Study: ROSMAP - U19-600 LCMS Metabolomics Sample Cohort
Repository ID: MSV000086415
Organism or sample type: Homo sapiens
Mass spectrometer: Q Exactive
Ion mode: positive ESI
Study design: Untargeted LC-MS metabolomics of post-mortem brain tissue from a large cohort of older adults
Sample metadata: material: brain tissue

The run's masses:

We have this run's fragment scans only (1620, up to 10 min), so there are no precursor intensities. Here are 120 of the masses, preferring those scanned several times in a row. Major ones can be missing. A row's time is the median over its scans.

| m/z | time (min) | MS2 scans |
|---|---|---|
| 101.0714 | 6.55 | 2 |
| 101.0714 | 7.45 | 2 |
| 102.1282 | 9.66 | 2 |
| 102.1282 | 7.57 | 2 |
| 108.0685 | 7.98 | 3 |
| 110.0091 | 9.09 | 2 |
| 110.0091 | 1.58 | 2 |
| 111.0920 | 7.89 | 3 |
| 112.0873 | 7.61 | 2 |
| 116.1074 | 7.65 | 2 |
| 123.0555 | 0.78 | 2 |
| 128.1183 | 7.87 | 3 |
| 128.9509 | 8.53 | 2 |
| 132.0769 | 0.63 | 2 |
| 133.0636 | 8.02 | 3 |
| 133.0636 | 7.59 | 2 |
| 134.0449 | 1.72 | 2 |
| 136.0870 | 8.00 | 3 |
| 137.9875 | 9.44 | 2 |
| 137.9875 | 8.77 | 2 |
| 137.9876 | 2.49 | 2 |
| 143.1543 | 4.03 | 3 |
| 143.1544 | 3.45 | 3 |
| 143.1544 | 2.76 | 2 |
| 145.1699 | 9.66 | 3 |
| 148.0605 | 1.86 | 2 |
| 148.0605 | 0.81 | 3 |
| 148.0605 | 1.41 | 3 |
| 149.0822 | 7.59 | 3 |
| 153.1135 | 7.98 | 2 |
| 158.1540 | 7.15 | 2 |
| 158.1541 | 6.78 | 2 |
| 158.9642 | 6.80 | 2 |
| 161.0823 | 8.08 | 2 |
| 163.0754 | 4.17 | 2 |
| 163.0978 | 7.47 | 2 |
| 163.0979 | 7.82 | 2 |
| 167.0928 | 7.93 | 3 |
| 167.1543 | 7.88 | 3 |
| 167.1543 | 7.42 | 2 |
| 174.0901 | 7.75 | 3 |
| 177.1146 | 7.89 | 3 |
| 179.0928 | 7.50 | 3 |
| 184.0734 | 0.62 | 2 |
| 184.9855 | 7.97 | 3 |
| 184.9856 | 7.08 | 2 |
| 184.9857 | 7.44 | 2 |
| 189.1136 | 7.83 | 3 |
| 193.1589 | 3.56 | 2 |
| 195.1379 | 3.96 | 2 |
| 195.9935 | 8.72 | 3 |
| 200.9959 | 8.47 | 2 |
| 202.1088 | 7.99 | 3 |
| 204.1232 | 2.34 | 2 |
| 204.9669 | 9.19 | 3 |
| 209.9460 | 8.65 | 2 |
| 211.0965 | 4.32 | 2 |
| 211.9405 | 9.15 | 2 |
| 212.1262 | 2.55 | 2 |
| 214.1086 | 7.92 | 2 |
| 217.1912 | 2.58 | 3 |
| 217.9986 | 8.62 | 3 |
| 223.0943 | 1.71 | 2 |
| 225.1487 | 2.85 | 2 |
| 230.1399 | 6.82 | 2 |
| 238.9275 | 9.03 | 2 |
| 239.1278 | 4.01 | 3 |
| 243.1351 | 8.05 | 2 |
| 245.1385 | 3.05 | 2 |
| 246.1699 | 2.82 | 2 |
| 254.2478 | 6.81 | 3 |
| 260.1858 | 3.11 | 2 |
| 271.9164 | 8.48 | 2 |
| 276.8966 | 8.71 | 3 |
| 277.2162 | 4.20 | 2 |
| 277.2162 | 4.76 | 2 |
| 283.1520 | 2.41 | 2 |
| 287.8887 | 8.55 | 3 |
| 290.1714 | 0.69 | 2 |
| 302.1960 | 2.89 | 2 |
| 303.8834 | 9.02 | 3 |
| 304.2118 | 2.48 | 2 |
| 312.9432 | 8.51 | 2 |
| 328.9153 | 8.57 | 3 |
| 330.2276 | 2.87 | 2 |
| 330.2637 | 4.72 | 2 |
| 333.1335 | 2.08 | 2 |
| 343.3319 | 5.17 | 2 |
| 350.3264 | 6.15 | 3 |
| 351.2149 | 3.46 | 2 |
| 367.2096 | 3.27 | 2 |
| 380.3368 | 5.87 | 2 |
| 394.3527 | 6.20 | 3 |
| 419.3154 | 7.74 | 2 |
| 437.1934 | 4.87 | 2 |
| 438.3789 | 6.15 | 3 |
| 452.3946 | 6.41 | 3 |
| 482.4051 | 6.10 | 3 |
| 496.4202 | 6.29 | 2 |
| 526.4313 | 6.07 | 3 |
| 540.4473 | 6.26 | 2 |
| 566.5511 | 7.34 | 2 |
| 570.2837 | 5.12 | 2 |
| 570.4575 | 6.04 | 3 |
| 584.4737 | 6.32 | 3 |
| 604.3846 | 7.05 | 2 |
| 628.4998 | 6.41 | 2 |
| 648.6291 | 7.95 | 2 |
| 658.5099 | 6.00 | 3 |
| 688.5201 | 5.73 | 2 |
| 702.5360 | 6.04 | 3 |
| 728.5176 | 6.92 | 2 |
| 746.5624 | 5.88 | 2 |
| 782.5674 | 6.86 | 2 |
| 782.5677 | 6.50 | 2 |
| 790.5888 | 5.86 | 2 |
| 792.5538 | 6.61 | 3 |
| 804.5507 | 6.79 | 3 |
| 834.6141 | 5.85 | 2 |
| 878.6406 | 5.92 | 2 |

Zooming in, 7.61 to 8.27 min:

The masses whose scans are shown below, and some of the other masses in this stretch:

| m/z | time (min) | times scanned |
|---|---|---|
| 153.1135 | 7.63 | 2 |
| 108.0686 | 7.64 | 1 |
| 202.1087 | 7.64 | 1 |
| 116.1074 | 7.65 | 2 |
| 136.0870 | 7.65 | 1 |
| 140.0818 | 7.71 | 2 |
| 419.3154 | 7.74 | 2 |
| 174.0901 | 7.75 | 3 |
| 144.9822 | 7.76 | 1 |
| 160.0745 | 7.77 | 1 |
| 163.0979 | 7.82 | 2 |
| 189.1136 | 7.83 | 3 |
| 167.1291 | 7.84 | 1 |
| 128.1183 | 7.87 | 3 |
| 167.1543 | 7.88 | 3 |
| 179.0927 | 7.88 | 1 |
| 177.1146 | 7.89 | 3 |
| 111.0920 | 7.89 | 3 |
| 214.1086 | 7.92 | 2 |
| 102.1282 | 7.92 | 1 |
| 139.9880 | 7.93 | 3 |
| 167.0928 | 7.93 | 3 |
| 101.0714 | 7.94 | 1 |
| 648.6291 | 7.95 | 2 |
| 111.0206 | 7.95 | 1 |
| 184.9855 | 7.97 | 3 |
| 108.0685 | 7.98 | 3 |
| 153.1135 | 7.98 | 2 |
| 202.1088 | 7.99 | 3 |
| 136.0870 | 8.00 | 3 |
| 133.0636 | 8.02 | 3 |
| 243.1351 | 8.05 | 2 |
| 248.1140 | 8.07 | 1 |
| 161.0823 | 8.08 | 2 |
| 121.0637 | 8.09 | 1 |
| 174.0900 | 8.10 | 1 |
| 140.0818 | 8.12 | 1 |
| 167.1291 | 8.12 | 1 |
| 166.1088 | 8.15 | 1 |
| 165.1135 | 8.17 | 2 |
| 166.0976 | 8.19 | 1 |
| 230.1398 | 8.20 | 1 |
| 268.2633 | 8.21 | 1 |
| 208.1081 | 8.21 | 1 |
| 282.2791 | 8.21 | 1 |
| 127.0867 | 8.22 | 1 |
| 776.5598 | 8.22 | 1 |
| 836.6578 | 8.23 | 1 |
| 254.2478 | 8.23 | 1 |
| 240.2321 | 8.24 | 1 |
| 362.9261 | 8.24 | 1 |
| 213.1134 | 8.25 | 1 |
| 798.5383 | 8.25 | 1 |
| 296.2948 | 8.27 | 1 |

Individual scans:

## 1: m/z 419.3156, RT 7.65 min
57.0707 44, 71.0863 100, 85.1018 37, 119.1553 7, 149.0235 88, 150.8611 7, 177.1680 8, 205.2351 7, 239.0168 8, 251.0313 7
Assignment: By mass alone: 149.0235 C8H5O3+, 85.1018 C6H13+, 71.0863 C5H11+. Often a marker: 149.0235 (phthalate); isomers are possible.

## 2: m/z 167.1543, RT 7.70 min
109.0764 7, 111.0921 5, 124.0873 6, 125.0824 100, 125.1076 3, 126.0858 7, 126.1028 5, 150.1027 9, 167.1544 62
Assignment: Tentative composition C10H19N2+. A better scan would help confirm this. Much of the strong signal is not assigned to this ion.

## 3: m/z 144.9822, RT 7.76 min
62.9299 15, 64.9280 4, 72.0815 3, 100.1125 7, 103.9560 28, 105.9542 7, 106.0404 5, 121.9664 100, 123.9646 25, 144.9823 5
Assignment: Reads as inorganic or metal-containing ion.

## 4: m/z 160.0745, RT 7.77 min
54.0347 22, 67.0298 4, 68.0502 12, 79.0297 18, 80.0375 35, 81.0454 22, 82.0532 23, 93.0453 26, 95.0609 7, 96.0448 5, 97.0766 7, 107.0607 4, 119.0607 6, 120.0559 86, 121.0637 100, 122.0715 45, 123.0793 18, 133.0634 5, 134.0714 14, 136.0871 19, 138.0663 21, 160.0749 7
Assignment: By mass alone: 120.0559 C6H6N3+, 119.0607 C7H7N2+, 93.0453 C5H5N2+, 81.0454 C4H5N2+, 68.0502 C4H6N+.

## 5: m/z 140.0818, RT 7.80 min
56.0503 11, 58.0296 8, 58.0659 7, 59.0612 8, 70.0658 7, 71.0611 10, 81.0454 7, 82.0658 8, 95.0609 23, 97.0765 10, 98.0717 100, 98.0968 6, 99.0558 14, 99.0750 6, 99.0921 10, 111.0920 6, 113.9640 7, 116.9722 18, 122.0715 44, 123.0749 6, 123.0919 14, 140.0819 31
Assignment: C6H10N3O+; most likely C6H9N3O as [M+H]+. No structure assigned.
Fragment ions: 140.0819: precursor; 122.0715: C6H8N3+ (H2O lost); 99.0558: C4H7N2O+ (C2H3N lost); 98.0717: C4H8N3+ (C2H2O lost); 97.0765: C5H9N2+ (HNCO lost); 95.0609: C5H7N2+ (CH3NO lost); 82.0658: C5H8N+ (CH2N2O lost); 81.0454: C4H5N2+ (C2H5NO lost); 71.0611: C3H7N2+ (C3H3NO lost); 70.0658: C4H8N+ (C2H2N2O lost); 59.0612: C2H7N2+ (C4H3NO lost); 58.0659: C3H8N+ (C3H2N2O lost); 58.0296: C2H4NO+ (C4H6N2 lost); 56.0503: C3H6N+ (C3H4N2O lost)

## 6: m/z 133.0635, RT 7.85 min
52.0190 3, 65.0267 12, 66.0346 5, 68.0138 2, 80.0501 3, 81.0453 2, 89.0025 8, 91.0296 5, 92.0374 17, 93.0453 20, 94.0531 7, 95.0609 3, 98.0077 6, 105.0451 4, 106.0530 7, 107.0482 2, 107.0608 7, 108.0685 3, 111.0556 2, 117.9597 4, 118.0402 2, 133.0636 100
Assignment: Losses from the precursor: HCN to 106.0530. By mass alone: 118.0402 C6H4N3+, 105.0451 C6H5N2+, 95.0609 C5H7N2+, 93.0453 C5H5N2+, 91.0296 C5H3N2+, 81.0453 C4H5N2+, 80.0501 C5H6N+, 66.0346 C4H4N+.

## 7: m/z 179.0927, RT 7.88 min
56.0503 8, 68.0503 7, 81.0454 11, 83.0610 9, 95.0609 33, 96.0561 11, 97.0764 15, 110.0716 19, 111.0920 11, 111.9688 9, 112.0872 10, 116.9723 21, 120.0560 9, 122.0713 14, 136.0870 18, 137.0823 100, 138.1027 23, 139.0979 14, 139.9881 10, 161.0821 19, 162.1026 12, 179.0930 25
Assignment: C8H11N4O+; most likely C8H10N4O as [M+H]+. No structure assigned.
Fragment ions: 179.0930: precursor; 161.0821: C8H9N4+ (H2O lost); 137.0823: C6H9N4+ (C2H2O lost); 136.0870: C7H10N3+ (HNCO lost); 122.0713: C6H8N3+ (C2H3NO lost); 120.0560: C6H6N3+ (C2H5NO lost); 112.0872: C5H10N3+ (C3HNO lost); 111.0920: C6H11N2+ (C2N2O lost); 110.0716: C5H8N3+ (C3H3NO lost); 97.0764: C5H9N2+ (C3H2N2O lost); 96.0561: C4H6N3+ (C4H5NO lost); 95.0609: C5H7N2+ (C3H4N2O lost); 83.0610: C4H7N2+ (C4H4N2O lost); 81.0454: C4H5N2+ (C4H6N2O lost); 68.0503: C4H6N+; 56.0503: C3H6N+

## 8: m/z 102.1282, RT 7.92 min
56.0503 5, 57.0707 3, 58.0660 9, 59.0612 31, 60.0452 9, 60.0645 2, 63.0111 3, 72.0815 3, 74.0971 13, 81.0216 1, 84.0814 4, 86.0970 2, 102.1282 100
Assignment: Composition C6H16N+; not identified further.

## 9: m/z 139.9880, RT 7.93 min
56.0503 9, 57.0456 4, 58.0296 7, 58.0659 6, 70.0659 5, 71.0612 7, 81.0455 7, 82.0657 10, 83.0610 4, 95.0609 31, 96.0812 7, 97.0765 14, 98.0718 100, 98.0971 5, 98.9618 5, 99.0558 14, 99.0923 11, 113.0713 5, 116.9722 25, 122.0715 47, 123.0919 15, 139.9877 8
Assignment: Reads as inorganic or metal-containing ion. A better scan would help confirm this.

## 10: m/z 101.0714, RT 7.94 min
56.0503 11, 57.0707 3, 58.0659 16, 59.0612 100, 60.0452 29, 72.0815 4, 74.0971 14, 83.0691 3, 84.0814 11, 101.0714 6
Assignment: C4H9N2O+; most likely C4H8N2O as [M+H]+. No structure assigned.
Fragment ions: 101.0714: precursor; 60.0452: C2H6NO+ (C2H3N lost); 59.0612: C2H7N2+ (C2H2O lost); 58.0659: C3H8N+ (HNCO lost); 56.0503: C3H6N+ (CH3NO lost)

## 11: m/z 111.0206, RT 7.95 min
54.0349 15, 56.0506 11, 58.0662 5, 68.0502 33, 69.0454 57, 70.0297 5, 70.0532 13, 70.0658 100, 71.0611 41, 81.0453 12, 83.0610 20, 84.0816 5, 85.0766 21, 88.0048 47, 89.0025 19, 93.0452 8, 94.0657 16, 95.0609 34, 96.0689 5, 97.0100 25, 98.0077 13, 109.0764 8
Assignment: Unassigned.

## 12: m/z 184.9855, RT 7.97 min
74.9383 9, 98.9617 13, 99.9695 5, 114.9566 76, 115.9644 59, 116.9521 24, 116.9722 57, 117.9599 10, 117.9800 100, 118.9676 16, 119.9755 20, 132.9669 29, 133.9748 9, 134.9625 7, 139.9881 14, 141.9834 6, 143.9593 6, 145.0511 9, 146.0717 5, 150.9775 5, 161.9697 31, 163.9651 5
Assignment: Reads as inorganic or metal-containing ion. A better scan would help confirm this.

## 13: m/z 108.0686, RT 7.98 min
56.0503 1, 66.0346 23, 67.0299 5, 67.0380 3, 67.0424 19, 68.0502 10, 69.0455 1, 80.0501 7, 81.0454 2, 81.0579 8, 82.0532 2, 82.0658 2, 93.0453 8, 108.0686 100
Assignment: Losses from the precursor: HCN to 81.0579. By mass alone: 93.0453 C5H5N2+, 81.0454 C4H5N2+, 80.0501 C5H6N+, 69.0455 C3H5N2+, 68.0502 C4H6N+.

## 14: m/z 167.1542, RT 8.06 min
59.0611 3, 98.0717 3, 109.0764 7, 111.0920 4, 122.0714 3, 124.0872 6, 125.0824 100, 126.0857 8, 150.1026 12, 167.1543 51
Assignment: Tentative composition C10H19N2+. This spectrum alone may not be enough to confirm it. Much of the strong signal is not assigned to this ion.

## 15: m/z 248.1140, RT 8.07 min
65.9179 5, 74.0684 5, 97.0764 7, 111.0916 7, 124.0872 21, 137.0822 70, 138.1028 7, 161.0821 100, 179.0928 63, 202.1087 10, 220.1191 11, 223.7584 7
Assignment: Tentative composition C11H14N5O2+.
Fragment ions: 220.1191: C10H14N5O+ (CO lost); 202.1087: C10H12N5+ (CH2O2 lost); 179.0928: C8H11N4O+ (C3H3NO lost); 161.0821: C8H9N4+ (C3H5NO2 lost); 138.1028: C7H12N3+; 137.0822: C6H9N4+; 124.0872: C6H10N3+; 111.0916: C6H11N2+; 97.0764: C5H9N2+

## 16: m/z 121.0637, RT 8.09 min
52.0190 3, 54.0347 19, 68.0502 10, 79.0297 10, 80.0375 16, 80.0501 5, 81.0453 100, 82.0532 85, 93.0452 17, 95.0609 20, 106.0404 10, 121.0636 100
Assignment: By mass alone: 106.0404 C5H4N3+, 93.0452 C5H5N2+, 81.0453 C4H5N2+, 80.0501 C5H6N+, 79.0297 C4H3N2+, 68.0502 C4H6N+.

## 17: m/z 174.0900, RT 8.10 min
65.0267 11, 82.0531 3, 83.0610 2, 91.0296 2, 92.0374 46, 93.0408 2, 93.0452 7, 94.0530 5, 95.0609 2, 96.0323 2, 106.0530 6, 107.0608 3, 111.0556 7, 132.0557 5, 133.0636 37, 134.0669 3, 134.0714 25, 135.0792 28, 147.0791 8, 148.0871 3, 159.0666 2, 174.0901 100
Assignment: Losses from the precursor: HCN to 147.0791. By mass alone: 134.0714 C7H8N3+, 132.0557 C7H6N3+, 107.0608 C6H7N2+.

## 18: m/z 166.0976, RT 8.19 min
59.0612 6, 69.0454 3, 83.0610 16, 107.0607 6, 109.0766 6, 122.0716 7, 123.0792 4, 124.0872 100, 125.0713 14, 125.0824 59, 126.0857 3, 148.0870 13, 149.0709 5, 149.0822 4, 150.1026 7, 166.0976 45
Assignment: C8H12N3O+; most likely C8H11N3O as [M+H]+. No structure assigned.
Fragment ions: 166.0976: precursor; 149.0709: C8H9N2O+ (NH3 lost); 148.0870: C8H10N3+ (H2O lost); 125.0713: C6H9N2O+ (C2H3N lost); 124.0872: C6H10N3+ (C2H2O lost); 122.0716: C6H8N3+ (C2H4O lost); 109.0766: C6H9N2+ (C2H3NO lost); 107.0607: C6H7N2+ (C2H5NO lost); 83.0610: C4H7N2+ (C4H5NO lost); 59.0612: C2H7N2+
Chance of each structure for C8H11N3O [M+H]+: N-(2,5-dimethylpyrimidin-4-yl)acetamide, CC(=O)Nc1nc(C)ncc1C (in silico) 9%; CC(=O)Nc1cnc(C)nc1C (in silico) 4%; CC(=O)Nc1nc(C)cnc1C (in silico) 4%; none of these 83%

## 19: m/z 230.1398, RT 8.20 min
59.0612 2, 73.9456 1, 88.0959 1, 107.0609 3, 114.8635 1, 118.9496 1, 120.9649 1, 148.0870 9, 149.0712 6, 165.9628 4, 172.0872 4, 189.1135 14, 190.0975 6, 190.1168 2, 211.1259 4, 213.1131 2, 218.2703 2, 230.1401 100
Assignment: Composition C12H16N5+; not identified further. A better scan would help confirm this.
Fragment ions: 230.1401: precursor; 189.1135: C10H13N4+ (C2H3N lost); 172.0872: C10H10N3+ (C2H6N2 lost); 148.0870: C8H10N3+ (C4H6N2 lost); 107.0609: C6H7N2+; 59.0612: C2H7N2+

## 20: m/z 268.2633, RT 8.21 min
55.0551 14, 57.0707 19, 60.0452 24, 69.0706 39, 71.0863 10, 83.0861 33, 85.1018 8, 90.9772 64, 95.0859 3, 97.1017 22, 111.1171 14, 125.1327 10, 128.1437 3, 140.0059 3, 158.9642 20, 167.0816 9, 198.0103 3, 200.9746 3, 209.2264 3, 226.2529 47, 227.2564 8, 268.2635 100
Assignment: Tentative composition C17H34NO+.
Fragment ions: 268.2635: precursor; 226.2529: C15H32N+ (C2H2O lost); 209.2264: C15H29+ (C2H5NO lost); 128.1437: C8H18N+; 125.1327: C9H17+; 111.1171: C8H15+; 97.1017: C7H13+; 95.0859: C7H11+; 85.1018: C6H13+; 83.0861: C6H11+; 71.0863: C5H11+; 69.0706: C5H9+; 60.0452: C2H6NO+; 57.0707: C4H9+; 55.0551: C4H7+
Chance of each structure for C17H33NO [M+H]+: N-[(E)-pentadec-2-enyl]acetamide, CCCCCCCCCCCCC=CCNC(C)=O 28%; none of these 72%

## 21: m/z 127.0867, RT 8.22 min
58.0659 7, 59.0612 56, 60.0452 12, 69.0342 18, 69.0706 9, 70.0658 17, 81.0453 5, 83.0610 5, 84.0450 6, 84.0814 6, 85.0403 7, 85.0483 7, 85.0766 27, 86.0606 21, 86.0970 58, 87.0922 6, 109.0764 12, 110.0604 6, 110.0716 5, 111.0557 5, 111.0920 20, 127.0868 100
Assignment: Composition C6H11N2O+; not identified further.
Fragment ions: 127.0868: precursor; 111.0557: C5H7N2O+ (CH4 lost); 110.0604: C6H8NO+ (NH3 lost); 109.0764: C6H9N2+ (H2O lost); 86.0606: C4H8NO+ (C2H3N lost); 85.0766: C4H9N2+ (C2H2O lost); 85.0403: C3H5N2O+ (C3H6 lost); 84.0814: C5H10N+ (HNCO lost); 84.0450: C4H6NO+ (C2H5N lost); 83.0610: C4H7N2+ (C2H4O lost); 81.0453: C4H5N2+ (C2H6O lost); 70.0658: C4H8N+ (C2H3NO lost); 69.0706: C5H9+ (CH2N2O lost); 69.0342: C4H5O+ (C2H6N2 lost); 60.0452: C2H6NO+ (C4H5N lost); 59.0612: C2H7N2+ (C4H4O lost); 58.0659: C3H8N+ (C3H3NO lost)

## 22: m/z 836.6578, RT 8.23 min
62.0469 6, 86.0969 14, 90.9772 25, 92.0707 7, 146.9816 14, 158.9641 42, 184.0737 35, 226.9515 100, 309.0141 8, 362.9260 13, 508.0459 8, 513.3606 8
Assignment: By mass alone: 92.0707 C3H10NO2+, 86.0969 C5H12N+.

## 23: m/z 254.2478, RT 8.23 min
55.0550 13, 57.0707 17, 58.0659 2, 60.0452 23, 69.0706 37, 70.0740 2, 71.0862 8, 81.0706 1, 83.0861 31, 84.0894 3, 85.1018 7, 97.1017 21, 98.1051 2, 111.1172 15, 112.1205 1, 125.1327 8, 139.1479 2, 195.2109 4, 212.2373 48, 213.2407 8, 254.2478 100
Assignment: C16H32NO+; most likely C16H31NO as [M+H]+. No structure assigned.
Fragment ions: 254.2478: precursor; 212.2373: C14H30N+ (C2H2O lost); 195.2109: C14H27+ (C2H5NO lost); 139.1479: C10H19+; 125.1327: C9H17+; 111.1172: C8H15+; 97.1017: C7H13+; 85.1018: C6H13+; 83.0861: C6H11+; 71.0862: C5H11+; 69.0706: C5H9+; 60.0452: C2H6NO+; 57.0707: C4H9+; 55.0550: C4H7+

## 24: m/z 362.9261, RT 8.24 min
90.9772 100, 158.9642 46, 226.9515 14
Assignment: Reads as salt cluster ion.

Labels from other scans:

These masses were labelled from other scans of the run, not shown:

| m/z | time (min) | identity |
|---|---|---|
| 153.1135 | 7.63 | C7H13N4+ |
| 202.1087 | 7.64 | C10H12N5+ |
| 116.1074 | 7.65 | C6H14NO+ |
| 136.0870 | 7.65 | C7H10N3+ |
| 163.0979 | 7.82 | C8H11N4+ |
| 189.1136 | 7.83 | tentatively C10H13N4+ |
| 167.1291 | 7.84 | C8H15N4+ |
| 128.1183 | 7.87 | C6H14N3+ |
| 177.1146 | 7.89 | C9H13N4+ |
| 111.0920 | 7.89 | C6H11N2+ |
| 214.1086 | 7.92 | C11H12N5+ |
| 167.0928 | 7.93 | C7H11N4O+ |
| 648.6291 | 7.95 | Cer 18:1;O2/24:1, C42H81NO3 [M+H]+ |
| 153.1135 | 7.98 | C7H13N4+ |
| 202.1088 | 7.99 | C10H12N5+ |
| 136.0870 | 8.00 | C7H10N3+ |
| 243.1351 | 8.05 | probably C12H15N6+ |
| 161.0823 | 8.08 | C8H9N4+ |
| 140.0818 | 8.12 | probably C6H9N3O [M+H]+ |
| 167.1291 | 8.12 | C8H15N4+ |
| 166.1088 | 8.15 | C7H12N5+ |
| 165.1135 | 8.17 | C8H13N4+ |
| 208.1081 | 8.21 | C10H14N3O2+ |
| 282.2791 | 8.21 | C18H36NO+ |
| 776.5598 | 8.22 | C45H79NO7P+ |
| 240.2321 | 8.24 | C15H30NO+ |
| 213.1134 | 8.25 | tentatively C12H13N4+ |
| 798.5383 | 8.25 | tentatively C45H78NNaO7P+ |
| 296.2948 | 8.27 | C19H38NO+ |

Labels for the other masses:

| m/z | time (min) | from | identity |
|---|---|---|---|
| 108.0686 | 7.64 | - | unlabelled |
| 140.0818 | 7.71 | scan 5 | probably C6H9N3O [M+H]+ |
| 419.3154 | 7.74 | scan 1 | unlabelled |
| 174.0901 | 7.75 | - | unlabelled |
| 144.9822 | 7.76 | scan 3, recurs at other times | probably an inorganic or metal-containing ion (perhaps background, or a peak's tail) |
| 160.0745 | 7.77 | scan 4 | unlabelled |
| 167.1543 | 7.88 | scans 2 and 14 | tentatively C10H19N2+ (the spectrum may be mixed) |
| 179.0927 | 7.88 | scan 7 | probably C8H10N4O [M+H]+ |
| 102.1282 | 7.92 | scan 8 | probably C6H16N+ |
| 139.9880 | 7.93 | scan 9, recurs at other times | probably an inorganic or metal-containing ion (perhaps background, or a peak's tail) |
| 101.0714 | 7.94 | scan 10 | probably C4H8N2O [M+H]+ |
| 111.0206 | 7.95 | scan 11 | unlabelled |
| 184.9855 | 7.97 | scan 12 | probably an inorganic or metal-containing ion |
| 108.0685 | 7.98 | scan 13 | unlabelled |
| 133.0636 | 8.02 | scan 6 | unlabelled |
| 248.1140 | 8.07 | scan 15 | tentatively C11H14N5O2+ |
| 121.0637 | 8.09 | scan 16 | unlabelled |
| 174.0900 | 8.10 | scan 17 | unlabelled |
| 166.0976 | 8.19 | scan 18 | probably C8H11N3O [M+H]+ |
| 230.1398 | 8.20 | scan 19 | probably C12H16N5+ |
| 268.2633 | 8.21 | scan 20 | tentatively C17H34NO+ |
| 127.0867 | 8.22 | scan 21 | C6H11N2O+ |
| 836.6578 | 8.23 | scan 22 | unlabelled |
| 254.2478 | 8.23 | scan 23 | probably C16H31NO [M+H]+ |
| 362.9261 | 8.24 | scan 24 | probably a salt cluster ion |